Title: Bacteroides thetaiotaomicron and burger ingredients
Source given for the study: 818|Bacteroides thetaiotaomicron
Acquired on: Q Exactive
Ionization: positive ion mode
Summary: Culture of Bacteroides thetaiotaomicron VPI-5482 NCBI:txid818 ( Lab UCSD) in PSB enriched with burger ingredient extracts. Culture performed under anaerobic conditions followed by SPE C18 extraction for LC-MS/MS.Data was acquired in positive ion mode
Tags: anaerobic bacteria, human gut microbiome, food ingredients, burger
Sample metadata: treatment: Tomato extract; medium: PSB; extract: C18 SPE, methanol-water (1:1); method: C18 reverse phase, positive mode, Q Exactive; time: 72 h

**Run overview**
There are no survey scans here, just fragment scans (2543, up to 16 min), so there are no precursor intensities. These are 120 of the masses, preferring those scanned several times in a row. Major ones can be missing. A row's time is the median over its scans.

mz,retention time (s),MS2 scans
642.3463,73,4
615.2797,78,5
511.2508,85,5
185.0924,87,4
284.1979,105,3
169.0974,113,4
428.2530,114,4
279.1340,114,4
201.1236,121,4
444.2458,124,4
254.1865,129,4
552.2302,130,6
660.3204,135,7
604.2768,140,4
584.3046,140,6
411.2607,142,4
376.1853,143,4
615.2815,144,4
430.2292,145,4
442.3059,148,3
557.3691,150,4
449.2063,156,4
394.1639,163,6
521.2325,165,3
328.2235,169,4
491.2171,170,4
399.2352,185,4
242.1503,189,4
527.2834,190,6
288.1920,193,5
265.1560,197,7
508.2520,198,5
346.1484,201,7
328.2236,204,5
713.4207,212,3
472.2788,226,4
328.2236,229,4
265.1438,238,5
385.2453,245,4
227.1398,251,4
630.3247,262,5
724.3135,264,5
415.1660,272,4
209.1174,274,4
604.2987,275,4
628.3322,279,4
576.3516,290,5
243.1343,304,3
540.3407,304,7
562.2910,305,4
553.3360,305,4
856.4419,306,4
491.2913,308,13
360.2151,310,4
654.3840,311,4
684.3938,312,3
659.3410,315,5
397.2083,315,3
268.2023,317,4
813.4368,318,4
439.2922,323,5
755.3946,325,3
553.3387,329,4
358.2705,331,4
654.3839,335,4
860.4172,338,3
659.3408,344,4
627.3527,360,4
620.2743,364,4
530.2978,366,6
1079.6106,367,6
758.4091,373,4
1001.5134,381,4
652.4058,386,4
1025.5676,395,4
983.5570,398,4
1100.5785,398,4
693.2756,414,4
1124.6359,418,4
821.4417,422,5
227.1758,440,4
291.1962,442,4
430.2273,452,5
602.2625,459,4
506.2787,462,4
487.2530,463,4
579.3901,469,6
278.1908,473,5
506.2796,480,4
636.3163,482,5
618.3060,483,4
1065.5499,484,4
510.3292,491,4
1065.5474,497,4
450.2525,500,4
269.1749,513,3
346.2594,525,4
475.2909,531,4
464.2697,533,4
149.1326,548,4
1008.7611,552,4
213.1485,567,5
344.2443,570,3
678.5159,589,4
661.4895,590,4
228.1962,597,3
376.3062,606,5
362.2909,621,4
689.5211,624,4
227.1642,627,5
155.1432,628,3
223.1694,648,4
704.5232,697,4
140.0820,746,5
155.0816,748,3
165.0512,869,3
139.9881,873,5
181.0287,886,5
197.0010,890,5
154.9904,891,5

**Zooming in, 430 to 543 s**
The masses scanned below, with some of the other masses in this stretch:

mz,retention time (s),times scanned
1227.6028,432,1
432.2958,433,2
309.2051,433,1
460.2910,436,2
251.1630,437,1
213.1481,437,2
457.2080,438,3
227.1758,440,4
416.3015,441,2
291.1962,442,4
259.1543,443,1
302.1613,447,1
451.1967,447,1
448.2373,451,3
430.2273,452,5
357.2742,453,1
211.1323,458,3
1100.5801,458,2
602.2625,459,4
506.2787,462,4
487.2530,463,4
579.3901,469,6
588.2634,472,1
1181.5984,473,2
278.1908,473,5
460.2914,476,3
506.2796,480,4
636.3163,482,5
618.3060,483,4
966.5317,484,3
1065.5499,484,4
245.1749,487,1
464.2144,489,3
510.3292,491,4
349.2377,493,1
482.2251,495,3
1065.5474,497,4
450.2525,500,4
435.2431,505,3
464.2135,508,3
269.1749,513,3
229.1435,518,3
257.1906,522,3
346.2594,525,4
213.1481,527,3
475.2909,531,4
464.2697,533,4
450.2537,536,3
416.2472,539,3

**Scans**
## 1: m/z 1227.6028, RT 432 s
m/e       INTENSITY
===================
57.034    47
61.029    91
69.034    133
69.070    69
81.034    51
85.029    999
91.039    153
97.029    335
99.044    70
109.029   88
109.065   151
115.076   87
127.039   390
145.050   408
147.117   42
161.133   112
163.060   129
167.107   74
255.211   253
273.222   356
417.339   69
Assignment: Ion formula C57H95O28+; adduct and structure open. Estimated probability 0.97. Class: Steroids and steroid derivatives.
Assigned peaks: 57.034 C3H5O+ | 61.029 C2H5O2+ | 69.034 C4H5O+ | 69.070 C5H9+ | 81.034 C5H5O+ | 85.029 C4H5O2+ | 91.039 C3H7O3+ | 97.029 C5H5O2+ | 99.044 C5H7O2+ | 109.029 C6H5O2+ | 109.065 C7H9O+ | 115.076 C6H11O2+ | 127.039 C6H7O3+ | 145.050 C6H9O4+ | 147.117 C11H15+ | 161.133 C12H17+ | 163.060 C6H11O5+ | 167.107 C10H15O2+ | 255.211 C19H27+ | 273.222 C19H29O+

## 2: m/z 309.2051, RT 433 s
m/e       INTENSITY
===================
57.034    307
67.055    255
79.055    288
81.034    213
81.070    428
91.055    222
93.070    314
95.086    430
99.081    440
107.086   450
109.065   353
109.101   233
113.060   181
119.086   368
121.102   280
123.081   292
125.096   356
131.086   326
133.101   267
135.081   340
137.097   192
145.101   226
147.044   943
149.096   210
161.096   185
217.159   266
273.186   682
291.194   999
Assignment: Ion formula C18H29O4+; adduct and structure open. Estimated probability 1.00.
Assigned peaks: 57.034 C3H5O+ | 67.055 C5H7+ | 79.055 C6H7+ | 81.034 C5H5O+ | 81.070 C6H9+ | 91.055 C7H7+ | 93.070 C7H9+ | 95.086 C7H11+ | 99.081 C6H11O+ | 107.086 C8H11+ | 109.065 C7H9O+ | 109.101 C8H13+ | 113.060 C6H9O2+ | 119.086 C9H11+ | 121.102 C9H13+ | 123.081 C8H11O+ | 125.096 C8H13O+ | 131.086 C10H11+ | 133.101 C10H13+ | 135.081 C9H11O+ | 137.097 C9H13O+ | 145.101 C11H13+ | 147.044 C9H7O2+ | 149.096 C10H13O+ | 161.096 C11H13O+ | 217.159 C15H21O+ (loss of C3H8O3) | 273.186 C18H25O2+ (loss of 2 H2O)

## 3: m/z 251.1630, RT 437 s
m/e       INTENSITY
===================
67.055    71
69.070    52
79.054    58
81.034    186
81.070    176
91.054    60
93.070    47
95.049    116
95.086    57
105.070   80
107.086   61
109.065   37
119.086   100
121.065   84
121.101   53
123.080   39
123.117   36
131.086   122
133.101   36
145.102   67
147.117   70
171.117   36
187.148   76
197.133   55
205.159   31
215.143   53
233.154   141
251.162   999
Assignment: Losses from the precursor: H2O to 233.154, CH2O2 to 205.159. Small ions: 147.117 C11H15+, 145.102 C11H13+, 133.101 C10H13+, 131.086 C10H11+, 123.117 C9H15+, 123.080 C8H11O+, 121.101 C9H13+, 121.065 C8H9O+, 119.086 C9H11+, 109.065 C7H9O+, 107.086 C8H11+, 105.070 C8H9+, 95.086 C7H11+, 95.049 C6H7O+, 93.070 C7H9+, 91.054 C7H7+, 81.070 C6H9+, 81.034 C5H5O+, 79.054 C6H7+, 69.070 C5H9+, 67.055 C5H7+.

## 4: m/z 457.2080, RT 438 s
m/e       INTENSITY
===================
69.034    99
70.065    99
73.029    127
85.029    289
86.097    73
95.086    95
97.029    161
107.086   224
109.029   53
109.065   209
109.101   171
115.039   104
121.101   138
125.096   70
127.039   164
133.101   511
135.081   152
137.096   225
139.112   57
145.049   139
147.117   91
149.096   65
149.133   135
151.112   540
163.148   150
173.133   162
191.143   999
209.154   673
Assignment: Ion formula C22H33O10+; adduct and structure open. Estimated probability 0.95.
Assigned peaks: 69.034 C4H5O+ | 73.029 C3H5O2+ | 85.029 C4H5O2+ | 95.086 C7H11+ | 97.029 C5H5O2+ | 107.086 C8H11+ | 109.029 C6H5O2+ | 109.065 C7H9O+ | 109.101 C8H13+ | 115.039 C5H7O3+ | 121.101 C9H13+ | 125.096 C8H13O+ | 127.039 C6H7O3+ | 133.101 C10H13+ | 135.081 C9H11O+ | 137.096 C9H13O+ | 139.112 C9H15O+ | 145.049 C6H9O4+ | 147.117 C11H15+ | 149.096 C10H13O+ | 149.133 C11H17+ | 151.112 C10H15O+ | 163.148 C12H19+ | 173.133 C13H17+ | 191.143 C13H19O+ | 209.154 C13H21O2+

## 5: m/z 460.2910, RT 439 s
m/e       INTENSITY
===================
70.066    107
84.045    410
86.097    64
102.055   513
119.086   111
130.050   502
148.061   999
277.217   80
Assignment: Likely formula C23H41NO8 ([M+H]+, ion C23H42NO8+). Estimated probability 0.91. Class: Carboxylic acids and derivatives.
Assigned peaks: 70.066 C4H8N+ | 84.045 C4H6NO+ | 86.097 C5H12N+ | 102.055 C4H8NO2+ | 119.086 C9H11+ | 130.050 C5H8NO3+ | 148.061 C5H10NO4+ | 277.217 C18H29O2+

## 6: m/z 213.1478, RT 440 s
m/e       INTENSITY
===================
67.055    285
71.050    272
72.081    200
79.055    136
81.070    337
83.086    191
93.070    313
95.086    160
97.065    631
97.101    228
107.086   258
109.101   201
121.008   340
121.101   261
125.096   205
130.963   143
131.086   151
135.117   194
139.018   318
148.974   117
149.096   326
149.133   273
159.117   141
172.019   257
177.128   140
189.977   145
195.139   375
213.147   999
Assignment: Losses from the precursor: 2 H2O to 177.128, 3 H2O to 159.117, CH2O2 + H2O to 149.133. Small ions: 149.133 C11H17+, 135.117 C10H15+, 125.096 C8H13O+, 121.101 C9H13+, 109.101 C8H13+, 107.086 C8H11+, 97.101 C7H13+, 97.065 C6H9O+, 95.086 C7H11+, 93.070 C7H9+, 83.086 C6H11+, 81.070 C6H9+, 79.055 C6H7+, 71.050 C4H7O+, 67.055 C5H7+.

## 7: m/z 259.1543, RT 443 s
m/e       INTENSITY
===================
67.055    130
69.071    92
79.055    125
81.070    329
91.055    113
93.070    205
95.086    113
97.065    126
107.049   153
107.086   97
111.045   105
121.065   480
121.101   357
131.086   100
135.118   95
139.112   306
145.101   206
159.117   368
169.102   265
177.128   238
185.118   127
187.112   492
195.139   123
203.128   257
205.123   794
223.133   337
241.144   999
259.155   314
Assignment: Likely formula C13H22O5 ([M+H]+, ion C13H23O5+). Estimated probability 0.98.
Chance of each structure for C13H22O5 [M+H]+: O=C(O)CCCCCCCCC(=O)CCC(=O)O (in silico) 12% | 7-oxotridecanedioic acid, O=C(O)CCCCCC(=O)CCCCCC(=O)O 4% | other 84%
Assigned peaks: 67.055 C5H7+ | 69.071 C5H9+ | 79.055 C6H7+ | 81.070 C6H9+ | 91.055 C7H7+ | 93.070 C7H9+ | 95.086 C7H11+ | 97.065 C6H9O+ | 107.049 C7H7O+ | 107.086 C8H11+ | 111.045 C6H7O2+ | 121.065 C8H9O+ | 121.101 C9H13+ | 131.086 C10H11+ | 135.118 C10H15+ | 139.112 C9H15O+ | 145.101 C11H13+ | 159.117 C12H15+ | 169.102 C13H13+ | 177.128 C12H17O+ | 185.118 C10H17O3+ (loss of C3H6O2) | 187.112 C13H15O+ | 195.139 C12H19O2+ (loss of CH2O2 + H2O) | 203.128 C10H19O4+ (loss of C3H4O) | 205.123 C13H17O2+ (loss of 3 H2O) | 223.133 C13H19O3+ (loss of 2 H2O) | 241.144 C13H21O4+ (loss of H2O) | 259.155 C13H23O5+ (precursor)

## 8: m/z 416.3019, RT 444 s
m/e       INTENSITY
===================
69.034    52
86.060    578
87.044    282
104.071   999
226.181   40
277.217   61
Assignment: Likely formula C22H41NO6 ([M+H]+, ion C22H42NO6+). Estimated probability 0.74.
Assigned peaks: 69.034 C4H5O+ | 86.060 C4H8NO+ | 87.044 C4H7O2+ | 104.071 C4H10NO2+ | 226.181 C13H24NO2+

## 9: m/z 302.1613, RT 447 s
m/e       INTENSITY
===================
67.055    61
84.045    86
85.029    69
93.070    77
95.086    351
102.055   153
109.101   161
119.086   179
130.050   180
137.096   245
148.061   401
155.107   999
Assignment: Likely formula C14H23NO6 ([M+H]+, ion C14H24NO6+). Estimated probability 0.92.
Assigned peaks: 67.055 C5H7+ | 84.045 C4H6NO+ | 85.029 C4H5O2+ | 93.070 C7H9+ | 95.086 C7H11+ | 102.055 C4H8NO2+ | 109.101 C8H13+ | 119.086 C9H11+ | 130.050 C5H8NO3+ | 137.096 C9H13O+ | 148.061 C5H10NO4+ | 155.107 C9H15O2+

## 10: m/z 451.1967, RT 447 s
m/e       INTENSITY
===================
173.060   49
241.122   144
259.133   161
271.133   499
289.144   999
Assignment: Likely formula C23H30O9 ([M+H]+, ion C23H31O9+). Estimated probability 0.86.
Assigned peaks: 173.060 C11H9O2+ | 241.122 C16H17O2+ | 259.133 C16H19O3+ | 271.133 C17H19O3+ | 289.144 C17H21O4+

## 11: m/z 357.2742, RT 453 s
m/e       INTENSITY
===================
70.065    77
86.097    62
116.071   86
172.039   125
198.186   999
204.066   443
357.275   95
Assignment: Small ions: 116.071 C5H10NO2+, 86.097 C5H12N+, 70.065 C4H8N+.

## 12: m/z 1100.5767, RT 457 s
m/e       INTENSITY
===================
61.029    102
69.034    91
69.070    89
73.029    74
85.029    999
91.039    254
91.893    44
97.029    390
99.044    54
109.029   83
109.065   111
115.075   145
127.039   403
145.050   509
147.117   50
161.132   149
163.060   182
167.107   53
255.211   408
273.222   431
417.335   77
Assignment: Small ions: 163.060 C6H11O5+, 161.132 C12H17+, 145.050 C6H9O4+, 127.039 C6H7O3+, 115.075 C6H11O2+, 109.065 C7H9O+, 109.029 C6H5O2+, 99.044 C5H7O2+, 97.029 C5H5O2+, 91.039 C3H7O3+, 85.029 C4H5O2+, 73.029 C3H5O2+, 69.070 C5H9+, 69.034 C4H5O+, 61.029 C2H5O2+.

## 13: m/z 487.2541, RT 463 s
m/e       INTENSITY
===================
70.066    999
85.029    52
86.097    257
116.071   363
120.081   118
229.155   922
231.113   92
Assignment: Ion formula C25H35N4O6+; adduct and structure open. Estimated probability 0.99.
Assigned peaks: 70.066 C4H8N+ | 85.029 C4H5O2+ | 86.097 C5H12N+ | 116.071 C5H10NO2+ | 120.081 C8H10N+ | 229.155 C11H21N2O3+ | 231.113 C13H15N2O2+

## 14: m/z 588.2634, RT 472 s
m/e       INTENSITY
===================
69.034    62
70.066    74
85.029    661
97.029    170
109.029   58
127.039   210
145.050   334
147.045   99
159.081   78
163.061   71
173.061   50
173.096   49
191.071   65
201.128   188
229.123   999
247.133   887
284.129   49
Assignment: Likely formula C27H38O13 ([M+NH4]+, ion C27H42NO13+). Estimated probability 0.99.
Assigned peaks: 69.034 C4H5O+ | 85.029 C4H5O2+ | 97.029 C5H5O2+ | 109.029 C6H5O2+ | 127.039 C6H7O3+ | 145.050 C6H9O4+ | 147.045 C9H7O2+ | 159.081 C11H11O+ | 163.061 C6H11O5+ | 173.061 C11H9O2+ | 173.096 C12H13O+ | 191.071 C11H11O3+ | 201.128 C14H17O+ | 229.123 C15H17O2+ | 247.133 C15H19O3+ | 284.129 C17H18NO3+

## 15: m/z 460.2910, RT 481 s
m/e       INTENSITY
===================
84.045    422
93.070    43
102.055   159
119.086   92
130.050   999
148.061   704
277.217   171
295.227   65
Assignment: Likely formula C23H41NO8 ([M+H]+, ion C23H42NO8+). Estimated probability 0.95. Class: Carboxylic acids and derivatives.
Assigned peaks: 84.045 C4H6NO+ | 93.070 C7H9+ | 102.055 C4H8NO2+ | 119.086 C9H11+ | 130.050 C5H8NO3+ | 148.061 C5H10NO4+ | 277.217 C18H29O2+ | 295.227 C18H31O3+

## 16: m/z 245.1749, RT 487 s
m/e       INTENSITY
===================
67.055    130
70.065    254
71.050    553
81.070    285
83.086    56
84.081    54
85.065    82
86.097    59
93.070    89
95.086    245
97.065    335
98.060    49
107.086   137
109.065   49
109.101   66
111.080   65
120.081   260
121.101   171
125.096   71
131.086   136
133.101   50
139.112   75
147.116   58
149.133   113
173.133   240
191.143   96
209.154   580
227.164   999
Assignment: C13H25O4+ fits the precursor's mass; [M+H]+ of C13H24O4. Structure not assigned.
Assigned peaks: 67.055 C5H7+ | 71.050 C4H7O+ | 81.070 C6H9+ | 83.086 C6H11+ | 85.065 C5H9O+ | 93.070 C7H9+ | 95.086 C7H11+ | 97.065 C6H9O+ | 107.086 C8H11+ | 109.065 C7H9O+ | 109.101 C8H13+ | 111.080 C7H11O+ | 121.101 C9H13+ | 125.096 C8H13O+ | 131.086 C10H11+ | 133.101 C10H13+ | 139.112 C9H15O+ | 147.116 C11H15+ | 149.133 C11H17+ | 173.133 C13H17+ | 191.143 C13H19O+ (loss of 3 H2O) | 209.154 C13H21O2+ (loss of 2 H2O) | 227.164 C13H23O3+ (loss of H2O)

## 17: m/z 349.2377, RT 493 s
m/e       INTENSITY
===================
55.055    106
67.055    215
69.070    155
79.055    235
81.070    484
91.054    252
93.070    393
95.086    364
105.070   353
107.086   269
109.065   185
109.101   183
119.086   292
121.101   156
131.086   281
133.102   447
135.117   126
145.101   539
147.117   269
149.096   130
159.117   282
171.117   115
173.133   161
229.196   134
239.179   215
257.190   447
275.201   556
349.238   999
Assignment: Ion formula C21H33O4+; adduct and structure open. Estimated probability 1.00.
Assigned peaks: 55.055 C4H7+ | 67.055 C5H7+ | 69.070 C5H9+ | 79.055 C6H7+ | 81.070 C6H9+ | 91.054 C7H7+ | 93.070 C7H9+ | 95.086 C7H11+ | 105.070 C8H9+ | 107.086 C8H11+ | 109.065 C7H9O+ | 109.101 C8H13+ | 119.086 C9H11+ | 121.101 C9H13+ | 131.086 C10H11+ | 133.102 C10H13+ | 135.117 C10H15+ | 145.101 C11H13+ | 147.117 C11H15+ | 149.096 C10H13O+ | 159.117 C12H15+ | 171.117 C13H15+ | 173.133 C13H17+ | 229.196 C17H25+ | 239.179 C18H23+ | 257.190 C18H25O+ (loss of C3H8O3) | 275.201 C18H27O2+ (loss of C3H6O2) | 349.238 C21H33O4+ (precursor)

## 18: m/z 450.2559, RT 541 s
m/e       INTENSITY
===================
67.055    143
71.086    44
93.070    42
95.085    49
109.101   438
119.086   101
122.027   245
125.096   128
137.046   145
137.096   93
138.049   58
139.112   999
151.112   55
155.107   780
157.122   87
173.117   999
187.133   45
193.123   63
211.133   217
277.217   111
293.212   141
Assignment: Small ions: 173.117 C9H17O3+, 157.122 C9H17O2+, 155.107 C9H15O2+, 151.112 C10H15O+, 139.112 C9H15O+, 137.096 C9H13O+, 137.046 C5H5N4O+, 125.096 C8H13O+, 119.086 C9H11+, 109.101 C8H13+, 67.055 C5H7+.

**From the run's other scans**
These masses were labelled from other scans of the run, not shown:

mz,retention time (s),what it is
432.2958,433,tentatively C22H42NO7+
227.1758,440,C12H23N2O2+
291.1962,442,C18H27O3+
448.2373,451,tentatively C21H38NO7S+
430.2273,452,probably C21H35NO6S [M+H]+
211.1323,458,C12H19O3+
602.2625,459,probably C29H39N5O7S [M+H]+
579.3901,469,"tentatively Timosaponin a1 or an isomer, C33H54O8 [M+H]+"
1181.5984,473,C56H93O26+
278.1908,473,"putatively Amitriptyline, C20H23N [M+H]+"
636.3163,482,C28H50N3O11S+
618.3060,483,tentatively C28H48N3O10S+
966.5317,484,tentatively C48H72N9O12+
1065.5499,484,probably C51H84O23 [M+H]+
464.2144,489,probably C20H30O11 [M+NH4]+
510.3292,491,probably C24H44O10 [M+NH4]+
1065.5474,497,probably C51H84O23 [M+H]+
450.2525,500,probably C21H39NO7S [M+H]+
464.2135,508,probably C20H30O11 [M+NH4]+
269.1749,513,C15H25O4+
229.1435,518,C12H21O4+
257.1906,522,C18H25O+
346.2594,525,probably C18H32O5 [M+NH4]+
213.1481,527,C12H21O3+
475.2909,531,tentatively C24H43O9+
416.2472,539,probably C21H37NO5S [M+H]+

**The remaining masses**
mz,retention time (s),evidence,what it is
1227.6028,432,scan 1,C57H95O28+
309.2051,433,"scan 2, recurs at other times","C18H29O4+ (perhaps background, or a peak's tail)"
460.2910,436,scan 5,probably C23H41NO8 [M+H]+
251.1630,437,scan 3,no label
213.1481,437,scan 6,no label
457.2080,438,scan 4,C22H33O10+
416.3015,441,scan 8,probably C22H41NO6 [M+H]+
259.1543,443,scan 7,probably C13H22O5 [M+H]+
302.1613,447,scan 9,probably C14H23NO6 [M+H]+
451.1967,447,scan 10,probably C23H30O9 [M+H]+
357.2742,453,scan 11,no label
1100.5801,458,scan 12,no label
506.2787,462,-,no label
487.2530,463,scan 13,C25H35N4O6+
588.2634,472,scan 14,probably C27H38O13 [M+NH4]+
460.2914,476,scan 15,probably C23H41NO8 [M+H]+
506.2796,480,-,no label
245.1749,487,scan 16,probably C13H24O4 [M+H]+
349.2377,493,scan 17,C21H33O4+
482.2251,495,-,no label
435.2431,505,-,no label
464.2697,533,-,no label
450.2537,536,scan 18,no label